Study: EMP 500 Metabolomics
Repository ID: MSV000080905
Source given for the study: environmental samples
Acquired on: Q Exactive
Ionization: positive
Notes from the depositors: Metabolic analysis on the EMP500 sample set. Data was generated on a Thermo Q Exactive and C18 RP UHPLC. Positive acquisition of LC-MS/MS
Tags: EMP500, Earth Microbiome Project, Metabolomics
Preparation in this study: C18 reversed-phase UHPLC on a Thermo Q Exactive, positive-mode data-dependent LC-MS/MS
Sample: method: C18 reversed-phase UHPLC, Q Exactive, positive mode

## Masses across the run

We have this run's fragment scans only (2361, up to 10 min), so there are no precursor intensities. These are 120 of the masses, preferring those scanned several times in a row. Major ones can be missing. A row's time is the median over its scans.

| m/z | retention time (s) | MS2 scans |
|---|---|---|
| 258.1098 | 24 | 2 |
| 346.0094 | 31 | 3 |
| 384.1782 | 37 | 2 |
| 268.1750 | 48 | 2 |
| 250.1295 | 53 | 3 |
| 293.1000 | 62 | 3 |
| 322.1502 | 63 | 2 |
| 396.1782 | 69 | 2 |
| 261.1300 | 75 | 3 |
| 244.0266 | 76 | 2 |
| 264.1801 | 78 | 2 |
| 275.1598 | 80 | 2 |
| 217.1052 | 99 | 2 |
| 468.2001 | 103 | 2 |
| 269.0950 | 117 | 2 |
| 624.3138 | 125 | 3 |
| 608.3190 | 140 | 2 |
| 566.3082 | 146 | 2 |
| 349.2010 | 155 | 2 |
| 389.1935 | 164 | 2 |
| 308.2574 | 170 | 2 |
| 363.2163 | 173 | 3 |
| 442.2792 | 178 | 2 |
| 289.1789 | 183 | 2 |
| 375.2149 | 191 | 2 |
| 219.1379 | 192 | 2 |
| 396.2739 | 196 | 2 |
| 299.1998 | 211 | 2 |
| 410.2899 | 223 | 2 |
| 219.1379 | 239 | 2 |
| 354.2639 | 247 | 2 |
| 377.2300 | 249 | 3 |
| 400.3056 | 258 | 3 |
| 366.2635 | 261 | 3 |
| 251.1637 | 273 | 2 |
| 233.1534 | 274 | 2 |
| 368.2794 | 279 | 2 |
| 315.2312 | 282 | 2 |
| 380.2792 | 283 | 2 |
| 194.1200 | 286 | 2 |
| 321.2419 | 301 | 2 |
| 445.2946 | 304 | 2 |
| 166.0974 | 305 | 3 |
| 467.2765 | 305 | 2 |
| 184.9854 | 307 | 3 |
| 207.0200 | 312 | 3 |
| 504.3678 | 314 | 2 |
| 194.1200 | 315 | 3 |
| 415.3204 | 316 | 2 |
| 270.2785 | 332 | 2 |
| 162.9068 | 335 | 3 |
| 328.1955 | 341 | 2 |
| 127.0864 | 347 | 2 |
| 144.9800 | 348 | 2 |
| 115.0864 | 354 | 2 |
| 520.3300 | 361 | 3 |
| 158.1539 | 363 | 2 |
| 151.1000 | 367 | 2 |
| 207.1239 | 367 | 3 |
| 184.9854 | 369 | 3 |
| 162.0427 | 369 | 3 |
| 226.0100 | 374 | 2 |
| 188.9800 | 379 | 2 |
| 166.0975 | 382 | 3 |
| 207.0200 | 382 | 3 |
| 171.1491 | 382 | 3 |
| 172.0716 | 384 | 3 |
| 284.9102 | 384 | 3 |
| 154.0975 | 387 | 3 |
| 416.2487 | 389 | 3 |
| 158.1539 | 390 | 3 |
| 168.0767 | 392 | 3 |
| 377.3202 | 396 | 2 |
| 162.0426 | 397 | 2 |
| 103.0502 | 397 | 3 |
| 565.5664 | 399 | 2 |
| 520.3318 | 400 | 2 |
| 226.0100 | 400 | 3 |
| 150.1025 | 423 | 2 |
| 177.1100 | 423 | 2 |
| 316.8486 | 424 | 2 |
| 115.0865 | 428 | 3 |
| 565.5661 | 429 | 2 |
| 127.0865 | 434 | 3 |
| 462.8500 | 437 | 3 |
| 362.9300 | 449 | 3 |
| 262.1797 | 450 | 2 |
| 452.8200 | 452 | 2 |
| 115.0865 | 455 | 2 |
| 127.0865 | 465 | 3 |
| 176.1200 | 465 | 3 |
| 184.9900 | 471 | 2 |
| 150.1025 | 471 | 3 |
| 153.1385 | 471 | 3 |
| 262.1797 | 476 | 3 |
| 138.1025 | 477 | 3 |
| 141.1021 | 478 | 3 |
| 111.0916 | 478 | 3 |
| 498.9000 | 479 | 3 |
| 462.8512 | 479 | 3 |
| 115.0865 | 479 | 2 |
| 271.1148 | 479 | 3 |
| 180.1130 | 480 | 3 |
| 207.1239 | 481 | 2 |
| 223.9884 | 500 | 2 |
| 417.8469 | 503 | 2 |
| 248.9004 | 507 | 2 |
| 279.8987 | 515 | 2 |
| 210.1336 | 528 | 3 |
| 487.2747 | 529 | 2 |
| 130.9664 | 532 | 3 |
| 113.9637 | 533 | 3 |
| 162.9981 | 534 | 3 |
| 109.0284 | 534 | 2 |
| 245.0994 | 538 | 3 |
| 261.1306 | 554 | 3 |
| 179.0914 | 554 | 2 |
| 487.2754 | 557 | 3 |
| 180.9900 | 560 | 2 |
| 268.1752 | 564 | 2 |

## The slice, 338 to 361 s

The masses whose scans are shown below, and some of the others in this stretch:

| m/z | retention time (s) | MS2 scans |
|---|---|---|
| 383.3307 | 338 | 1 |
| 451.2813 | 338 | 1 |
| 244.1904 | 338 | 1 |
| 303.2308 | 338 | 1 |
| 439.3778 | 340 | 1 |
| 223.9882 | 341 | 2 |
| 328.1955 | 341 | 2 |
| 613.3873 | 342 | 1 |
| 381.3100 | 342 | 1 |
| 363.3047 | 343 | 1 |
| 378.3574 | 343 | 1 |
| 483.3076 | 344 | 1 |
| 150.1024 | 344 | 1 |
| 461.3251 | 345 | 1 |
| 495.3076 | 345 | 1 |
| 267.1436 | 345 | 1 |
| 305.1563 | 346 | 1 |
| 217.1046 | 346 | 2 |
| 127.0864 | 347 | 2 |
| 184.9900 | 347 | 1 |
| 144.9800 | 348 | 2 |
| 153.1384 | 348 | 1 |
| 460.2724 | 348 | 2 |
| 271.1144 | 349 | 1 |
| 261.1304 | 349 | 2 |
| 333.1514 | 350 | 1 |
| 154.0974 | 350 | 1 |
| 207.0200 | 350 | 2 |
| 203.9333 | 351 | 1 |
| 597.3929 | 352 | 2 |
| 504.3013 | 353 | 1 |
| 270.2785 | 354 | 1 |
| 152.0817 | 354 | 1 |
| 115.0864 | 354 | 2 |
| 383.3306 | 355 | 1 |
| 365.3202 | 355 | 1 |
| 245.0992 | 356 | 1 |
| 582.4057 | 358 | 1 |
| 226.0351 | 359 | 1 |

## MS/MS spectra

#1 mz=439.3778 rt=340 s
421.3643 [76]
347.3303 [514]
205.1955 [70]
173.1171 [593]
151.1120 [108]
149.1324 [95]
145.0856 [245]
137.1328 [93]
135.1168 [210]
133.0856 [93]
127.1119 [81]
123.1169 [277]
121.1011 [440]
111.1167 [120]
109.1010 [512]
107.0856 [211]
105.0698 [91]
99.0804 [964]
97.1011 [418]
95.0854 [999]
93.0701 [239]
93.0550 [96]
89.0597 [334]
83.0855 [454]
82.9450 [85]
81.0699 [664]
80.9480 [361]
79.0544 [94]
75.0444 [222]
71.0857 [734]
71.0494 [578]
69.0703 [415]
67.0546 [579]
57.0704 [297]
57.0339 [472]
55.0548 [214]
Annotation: Ion formula probably C27H51O4+. (p = 0.63).
Peak assignments:
- 347.3303: C24H43O+ (loss of C3H8O3)
- 205.1955: C15H25+
- 173.1171: C9H17O3+
- 151.1120: C10H15O+
- 149.1324: C11H17+
- 145.0856: C7H13O3+
- 137.1328: C10H17+
- 135.1168: C10H15+
- 127.1119: C8H15O+
- 123.1169: C9H15+
- 121.1011: C9H13+
- 111.1167: C8H15+
- 109.1010: C8H13+
- 107.0856: C8H11+
- 105.0698: C8H9+
- 99.0804: C6H11O+
- 97.1011: C7H13+
- 95.0854: C7H11+
- 93.0701: C7H9+
- 93.0550: C3H9O3+
- 83.0855: C6H11+
- 81.0699: C6H9+
- 79.0544: C6H7+
- 75.0444: C3H7O2+
- 71.0857: C5H11+
- 71.0494: C4H7O+
- 69.0703: C5H9+
- 67.0546: C5H7+
- 57.0704: C4H9+
- 57.0339: C3H5O+
- 55.0548: C4H7+

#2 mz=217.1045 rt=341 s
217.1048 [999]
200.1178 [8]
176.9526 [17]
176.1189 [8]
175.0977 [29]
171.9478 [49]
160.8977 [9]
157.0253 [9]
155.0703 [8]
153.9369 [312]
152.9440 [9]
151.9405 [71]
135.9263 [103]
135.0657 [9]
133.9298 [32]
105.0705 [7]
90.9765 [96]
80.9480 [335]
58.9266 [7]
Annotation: Reads as inorganic or metal-containing ion. (p = 0.80)

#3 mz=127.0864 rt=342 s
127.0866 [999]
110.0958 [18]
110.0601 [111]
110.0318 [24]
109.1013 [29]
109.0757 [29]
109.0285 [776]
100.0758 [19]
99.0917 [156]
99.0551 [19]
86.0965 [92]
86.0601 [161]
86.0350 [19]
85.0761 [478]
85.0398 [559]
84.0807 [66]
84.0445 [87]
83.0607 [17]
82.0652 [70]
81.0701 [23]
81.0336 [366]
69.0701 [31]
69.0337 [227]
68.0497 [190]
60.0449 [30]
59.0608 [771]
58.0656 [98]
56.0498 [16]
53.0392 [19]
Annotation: C6H11N2O+; most likely C6H10N2O as [M+H]+. No structure assigned. (p = 0.92).
Candidates for C6H10N2O [M+H]+, with the chance of each:
- 0.51 2,4-dimethyl-4,5-dihydro-1H-pyrimidin-6-one, CC1=NC(C)CC(=O)N1
- 0.12 2,5-dimethyl-4,5-dihydro-1H-pyrimidin-6-one, CC1=NCC(C)C(=O)N1
- 0.05 2-methyl-1,4,5,6-tetrahydro-1,3-diazepin-7-one, CC1=NCCCC(=O)N1
- 0.32 none of these
Peak assignments:
- 127.0866: precursor
- 110.0601: C6H8NO+ (loss of NH3)
- 99.0917: C5H11N2+ (loss of CO)
- 86.0601: C4H8NO+ (loss of C2H3N)
- 85.0761: C4H9N2+ (loss of C2H2O)
- 85.0398: C3H5N2O+ (loss of C3H6)
- 84.0807: C5H10N+ (loss of HNCO)
- 84.0445: C4H6NO+ (loss of C2H5N)
- 82.0652: C5H8N+ (loss of CH3NO)
- 81.0336: C5H5O+ (loss of CH6N2)
- 69.0701: C5H9+ (loss of CH2N2O)
- 69.0337: C4H5O+ (loss of C2H6N2)
- 68.0497: C4H6N+ (loss of C2H5NO)
- 59.0608: C2H7N2+ (loss of C4H4O)
- 58.0656: C3H8N+ (loss of C3H3NO)

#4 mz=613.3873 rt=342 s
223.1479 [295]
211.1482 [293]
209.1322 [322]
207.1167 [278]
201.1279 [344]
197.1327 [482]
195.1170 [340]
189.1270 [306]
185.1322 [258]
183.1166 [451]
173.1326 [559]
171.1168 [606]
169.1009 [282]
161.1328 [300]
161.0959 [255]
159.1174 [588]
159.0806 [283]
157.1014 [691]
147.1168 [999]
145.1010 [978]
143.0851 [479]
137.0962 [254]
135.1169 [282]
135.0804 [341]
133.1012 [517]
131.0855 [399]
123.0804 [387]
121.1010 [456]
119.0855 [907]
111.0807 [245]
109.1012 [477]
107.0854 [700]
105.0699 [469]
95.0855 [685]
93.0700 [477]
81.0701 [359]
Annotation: Ranked ion formulas (unconfirmed): C40H53O5+ 0.65. The first would be C40H52O5 as [M+H]+. Assuming C40H53O5+: fragment formulas: 223.1479 C17H19+, 211.1482 C16H19+, 209.1322 C16H17+, 207.1167 C16H15+, 201.1279 C14H17O+, 197.1327 C15H17+, 195.1170 C15H15+, 189.1270 C13H17O+, 185.1322 C14H17+, 183.1166 C14H15+, 173.1326 C13H17+, 171.1168 C13H15+, 169.1009 C13H13+, 161.1328 C12H17+, 161.0959 C11H13O+, 159.1174 C12H15+, 159.0806 C11H11O+, 157.1014 C12H13+, 147.1168 C11H15+, 145.1010 C11H13+, 143.0851 C11H11+, 137.0962 C9H13O+, 135.1169 C10H15+, 135.0804 C9H11O+, 133.1012 C10H13+, 131.0855 C10H11+, 123.0804 C8H11O+, 121.1010 C9H13+, 119.0855 C9H11+, 111.0807 C7H11O+, 109.1012 C8H13+, 107.0854 C8H11+, 105.0699 C8H9+, 95.0855 C7H11+, 93.0700 C7H9+, 81.0701 C6H9+. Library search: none.

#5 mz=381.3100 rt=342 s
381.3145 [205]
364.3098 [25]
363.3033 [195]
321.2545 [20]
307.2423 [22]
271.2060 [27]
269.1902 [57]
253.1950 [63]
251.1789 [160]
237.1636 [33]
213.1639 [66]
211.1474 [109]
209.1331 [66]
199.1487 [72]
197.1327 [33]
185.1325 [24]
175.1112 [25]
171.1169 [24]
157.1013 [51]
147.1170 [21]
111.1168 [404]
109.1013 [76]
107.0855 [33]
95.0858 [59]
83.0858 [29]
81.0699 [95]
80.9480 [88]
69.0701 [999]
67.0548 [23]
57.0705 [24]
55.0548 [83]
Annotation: Ion formula probably C22H41N2O3+. The call may need more than this one scan. (p = 0.56).
Peak assignments:
- 381.3145: precursor
- 253.1950: C19H25+
- 209.1331: C16H17+
- 199.1487: C15H19+
- 157.1013: C12H13+
- 111.1168: C8H15+
- 109.1013: C8H13+
- 95.0858: C7H11+
- 81.0699: C6H9+
- 69.0701: C5H9+
- 55.0548: C4H7+

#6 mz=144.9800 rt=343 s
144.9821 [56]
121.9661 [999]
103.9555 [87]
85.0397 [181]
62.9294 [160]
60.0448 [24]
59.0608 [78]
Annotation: Reads as inorganic or metal-containing ion. A better scan would help confirm this. (p = 0.77)

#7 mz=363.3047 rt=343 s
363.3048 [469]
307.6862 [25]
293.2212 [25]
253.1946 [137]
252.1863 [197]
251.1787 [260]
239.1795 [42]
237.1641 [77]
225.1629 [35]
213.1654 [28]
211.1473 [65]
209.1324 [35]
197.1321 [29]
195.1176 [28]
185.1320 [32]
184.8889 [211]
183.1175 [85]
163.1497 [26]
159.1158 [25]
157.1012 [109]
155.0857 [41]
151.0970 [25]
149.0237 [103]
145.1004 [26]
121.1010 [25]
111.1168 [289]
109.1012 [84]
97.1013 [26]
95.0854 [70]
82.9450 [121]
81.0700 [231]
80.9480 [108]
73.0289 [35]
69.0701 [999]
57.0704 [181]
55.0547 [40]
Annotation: Composition C27H39+; not identified further. (p = 0.99). Class: Steroids and steroid derivatives.
Peak assignments:
- 363.3048: precursor
- 253.1946: C19H25+
- 252.1863: C19H24+•
- 251.1787: C19H23+
- 239.1795: C18H23+
- 237.1641: C18H21+
- 211.1473: C16H19+
- 183.1175: C14H15+
- 157.1012: C12H13+
- 155.0857: C12H11+
- 111.1168: C8H15+
- 109.1012: C8H13+
- 95.0854: C7H11+
- 81.0700: C6H9+
- 69.0701: C5H9+
- 57.0704: C4H9+
- 55.0547: C4H7+

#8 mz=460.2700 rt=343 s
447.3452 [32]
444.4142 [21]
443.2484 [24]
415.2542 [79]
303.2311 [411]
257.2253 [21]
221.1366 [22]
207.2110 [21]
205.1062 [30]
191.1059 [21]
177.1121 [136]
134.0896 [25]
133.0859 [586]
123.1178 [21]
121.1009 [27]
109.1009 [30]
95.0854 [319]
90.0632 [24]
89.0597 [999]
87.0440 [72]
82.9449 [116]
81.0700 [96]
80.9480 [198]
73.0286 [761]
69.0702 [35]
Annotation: Fragments with one fitting formula: 95.0854 C7H11+, 89.0597 C4H9O2+, 87.0440 C4H7O2+, 81.0700 C6H9+, 73.0286 C3H5O2+. Ranked ion formulas (unconfirmed): C26H38NO6+ 0.32. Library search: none.

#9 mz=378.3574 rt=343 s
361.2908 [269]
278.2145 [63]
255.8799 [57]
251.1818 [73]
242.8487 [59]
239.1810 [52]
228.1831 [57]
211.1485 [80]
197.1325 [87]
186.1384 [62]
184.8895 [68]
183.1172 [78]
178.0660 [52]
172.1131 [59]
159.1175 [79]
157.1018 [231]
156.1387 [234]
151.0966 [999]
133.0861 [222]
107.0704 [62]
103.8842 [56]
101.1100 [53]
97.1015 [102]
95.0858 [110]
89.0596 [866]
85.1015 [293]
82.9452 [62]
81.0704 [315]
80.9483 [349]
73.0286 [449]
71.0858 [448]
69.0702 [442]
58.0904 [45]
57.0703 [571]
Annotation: Composition C21H48NO4+; not identified further. (p = 0.99). Class: Organooxygen compounds.
Peak assignments:
- 156.1387: C9H18NO+
- 151.0966: C6H15O4+
- 107.0704: C4H11O3+
- 97.1015: C7H13+
- 95.0858: C7H11+
- 85.1015: C6H13+
- 81.0704: C6H9+
- 73.0286: C3H5O2+
- 71.0858: C5H11+
- 69.0702: C5H9+
- 57.0703: C4H9+

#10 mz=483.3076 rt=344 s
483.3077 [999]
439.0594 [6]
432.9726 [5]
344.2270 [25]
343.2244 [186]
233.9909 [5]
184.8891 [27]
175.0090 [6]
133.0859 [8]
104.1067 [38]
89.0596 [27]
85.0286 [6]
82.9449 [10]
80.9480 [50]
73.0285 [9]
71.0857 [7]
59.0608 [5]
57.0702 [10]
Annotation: Fragments with one fitting formula: 104.1067 C5H14NO+, 89.0596 C4H9O2+, 57.0702 C4H9+. No formula scored well. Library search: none.

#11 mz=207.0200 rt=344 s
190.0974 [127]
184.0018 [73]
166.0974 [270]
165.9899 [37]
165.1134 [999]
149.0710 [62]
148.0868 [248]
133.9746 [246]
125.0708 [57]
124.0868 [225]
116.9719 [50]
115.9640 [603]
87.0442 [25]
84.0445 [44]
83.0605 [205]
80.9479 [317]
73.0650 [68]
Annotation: No formula scored well. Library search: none.

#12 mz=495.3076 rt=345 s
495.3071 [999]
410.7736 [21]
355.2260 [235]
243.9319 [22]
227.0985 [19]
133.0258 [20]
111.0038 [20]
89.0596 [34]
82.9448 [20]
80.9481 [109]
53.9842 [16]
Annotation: Ion formula probably C29H44NaO5+. Another ion of the same compound would help confirm this. (p = 0.73).
Peak assignments:
- 495.3071: precursor
- 133.0258: C6H6NaO2+

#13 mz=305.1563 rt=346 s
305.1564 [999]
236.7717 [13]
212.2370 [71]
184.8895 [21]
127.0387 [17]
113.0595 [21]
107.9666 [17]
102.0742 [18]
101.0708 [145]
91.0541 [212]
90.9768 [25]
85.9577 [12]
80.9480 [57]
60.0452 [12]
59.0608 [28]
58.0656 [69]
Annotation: Composition C12H26NaO7+; not identified further. Another ion of the same compound would help confirm this.

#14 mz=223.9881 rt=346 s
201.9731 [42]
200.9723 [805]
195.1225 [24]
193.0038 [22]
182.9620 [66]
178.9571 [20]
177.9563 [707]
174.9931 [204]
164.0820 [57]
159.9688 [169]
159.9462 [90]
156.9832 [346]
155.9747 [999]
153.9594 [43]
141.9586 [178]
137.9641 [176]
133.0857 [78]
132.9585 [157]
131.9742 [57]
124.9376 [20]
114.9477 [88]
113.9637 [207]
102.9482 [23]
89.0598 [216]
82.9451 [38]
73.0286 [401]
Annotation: Reads as inorganic or metal-containing ion. (p = 0.80)

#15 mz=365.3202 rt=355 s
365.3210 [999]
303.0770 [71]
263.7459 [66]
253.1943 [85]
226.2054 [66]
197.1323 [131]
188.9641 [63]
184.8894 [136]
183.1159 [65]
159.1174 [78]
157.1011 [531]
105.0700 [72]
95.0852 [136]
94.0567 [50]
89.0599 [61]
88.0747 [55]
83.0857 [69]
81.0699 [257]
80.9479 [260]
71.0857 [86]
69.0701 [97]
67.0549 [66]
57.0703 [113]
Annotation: Ion formula probably C27H41+. Another ion of the same compound would help confirm this. (p = 0.84).
Peak assignments:
- 365.3210: precursor
- 253.1943: C19H25+
- 197.1323: C15H17+
- 183.1159: C14H15+
- 159.1174: C12H15+
- 157.1011: C12H13+
- 105.0700: C8H9+
- 95.0852: C7H11+
- 83.0857: C6H11+
- 81.0699: C6H9+
- 71.0857: C5H11+
- 69.0701: C5H9+
- 67.0549: C5H7+
- 57.0703: C4H9+

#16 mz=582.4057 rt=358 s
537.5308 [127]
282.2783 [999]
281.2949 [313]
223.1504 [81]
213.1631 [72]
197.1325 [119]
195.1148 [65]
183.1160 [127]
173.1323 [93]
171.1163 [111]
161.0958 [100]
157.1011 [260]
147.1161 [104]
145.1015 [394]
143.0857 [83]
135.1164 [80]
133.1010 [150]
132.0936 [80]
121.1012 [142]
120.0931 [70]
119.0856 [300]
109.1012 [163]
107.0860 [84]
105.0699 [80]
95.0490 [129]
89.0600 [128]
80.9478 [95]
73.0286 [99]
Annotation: Fragments with one fitting formula: 173.1323 C13H17+, 171.1163 C13H15+, 157.1011 C12H13+, 147.1161 C11H15+, 145.1015 C11H13+, 143.0857 C11H11+, 135.1164 C10H15+, 133.1010 C10H13+, 121.1012 C9H13+, 119.0856 C9H11+, 109.1012 C8H13+, 107.0860 C8H11+, 105.0699 C8H9+, 89.0600 C4H9O2+, 73.0286 C3H5O2+. No formula scored well. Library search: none.

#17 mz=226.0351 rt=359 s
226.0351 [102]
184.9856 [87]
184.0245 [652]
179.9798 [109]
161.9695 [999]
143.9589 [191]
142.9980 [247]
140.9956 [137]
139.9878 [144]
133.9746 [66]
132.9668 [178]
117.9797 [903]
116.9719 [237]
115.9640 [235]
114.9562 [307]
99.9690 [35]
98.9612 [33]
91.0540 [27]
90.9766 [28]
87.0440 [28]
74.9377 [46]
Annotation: Reads as inorganic or metal-containing ion. (p = 0.80)

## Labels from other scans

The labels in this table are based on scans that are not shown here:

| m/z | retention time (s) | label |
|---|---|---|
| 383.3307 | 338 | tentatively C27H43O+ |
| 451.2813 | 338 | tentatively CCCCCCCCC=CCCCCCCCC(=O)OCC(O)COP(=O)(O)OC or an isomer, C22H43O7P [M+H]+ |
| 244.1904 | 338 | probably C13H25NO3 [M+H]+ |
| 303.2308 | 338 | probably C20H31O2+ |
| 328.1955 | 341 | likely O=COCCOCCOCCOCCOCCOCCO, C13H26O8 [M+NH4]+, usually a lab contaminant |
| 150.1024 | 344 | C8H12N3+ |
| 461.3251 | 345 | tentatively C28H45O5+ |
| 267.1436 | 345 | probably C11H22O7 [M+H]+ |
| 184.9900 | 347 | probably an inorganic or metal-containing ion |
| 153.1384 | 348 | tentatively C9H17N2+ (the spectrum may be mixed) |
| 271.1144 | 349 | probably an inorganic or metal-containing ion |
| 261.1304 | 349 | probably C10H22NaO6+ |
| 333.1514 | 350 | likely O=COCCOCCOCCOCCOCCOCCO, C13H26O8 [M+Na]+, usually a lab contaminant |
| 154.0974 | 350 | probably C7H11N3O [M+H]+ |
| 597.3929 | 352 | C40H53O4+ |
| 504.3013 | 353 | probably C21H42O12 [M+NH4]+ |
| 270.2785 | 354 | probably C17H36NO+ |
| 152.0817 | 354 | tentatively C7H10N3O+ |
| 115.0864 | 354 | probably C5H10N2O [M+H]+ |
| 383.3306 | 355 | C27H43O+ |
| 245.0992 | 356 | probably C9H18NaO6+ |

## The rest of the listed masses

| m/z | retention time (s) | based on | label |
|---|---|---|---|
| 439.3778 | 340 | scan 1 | tentatively C27H51O4+ |
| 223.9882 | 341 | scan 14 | probably an inorganic or metal-containing ion |
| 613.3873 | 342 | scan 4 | not assigned |
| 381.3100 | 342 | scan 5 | tentatively C22H41N2O3+ |
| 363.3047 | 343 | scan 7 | C27H39+ |
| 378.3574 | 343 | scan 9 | C21H48NO4+ |
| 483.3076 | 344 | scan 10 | not assigned |
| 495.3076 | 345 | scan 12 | tentatively C29H44NaO5+ |
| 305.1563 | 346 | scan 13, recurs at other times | probably C12H26NaO7+ (perhaps background, or a peak's tail) |
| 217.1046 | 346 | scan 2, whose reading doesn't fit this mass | not assigned |
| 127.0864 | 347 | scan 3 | probably C6H10N2O [M+H]+ |
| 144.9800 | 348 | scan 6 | probably an inorganic or metal-containing ion |
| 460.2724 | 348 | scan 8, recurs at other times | not assigned (perhaps background, or a peak's tail) |
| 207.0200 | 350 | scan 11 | not assigned |
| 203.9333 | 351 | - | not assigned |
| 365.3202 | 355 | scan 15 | tentatively C27H41+ |
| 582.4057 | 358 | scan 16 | not assigned |
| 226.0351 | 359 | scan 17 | probably an inorganic or metal-containing ion |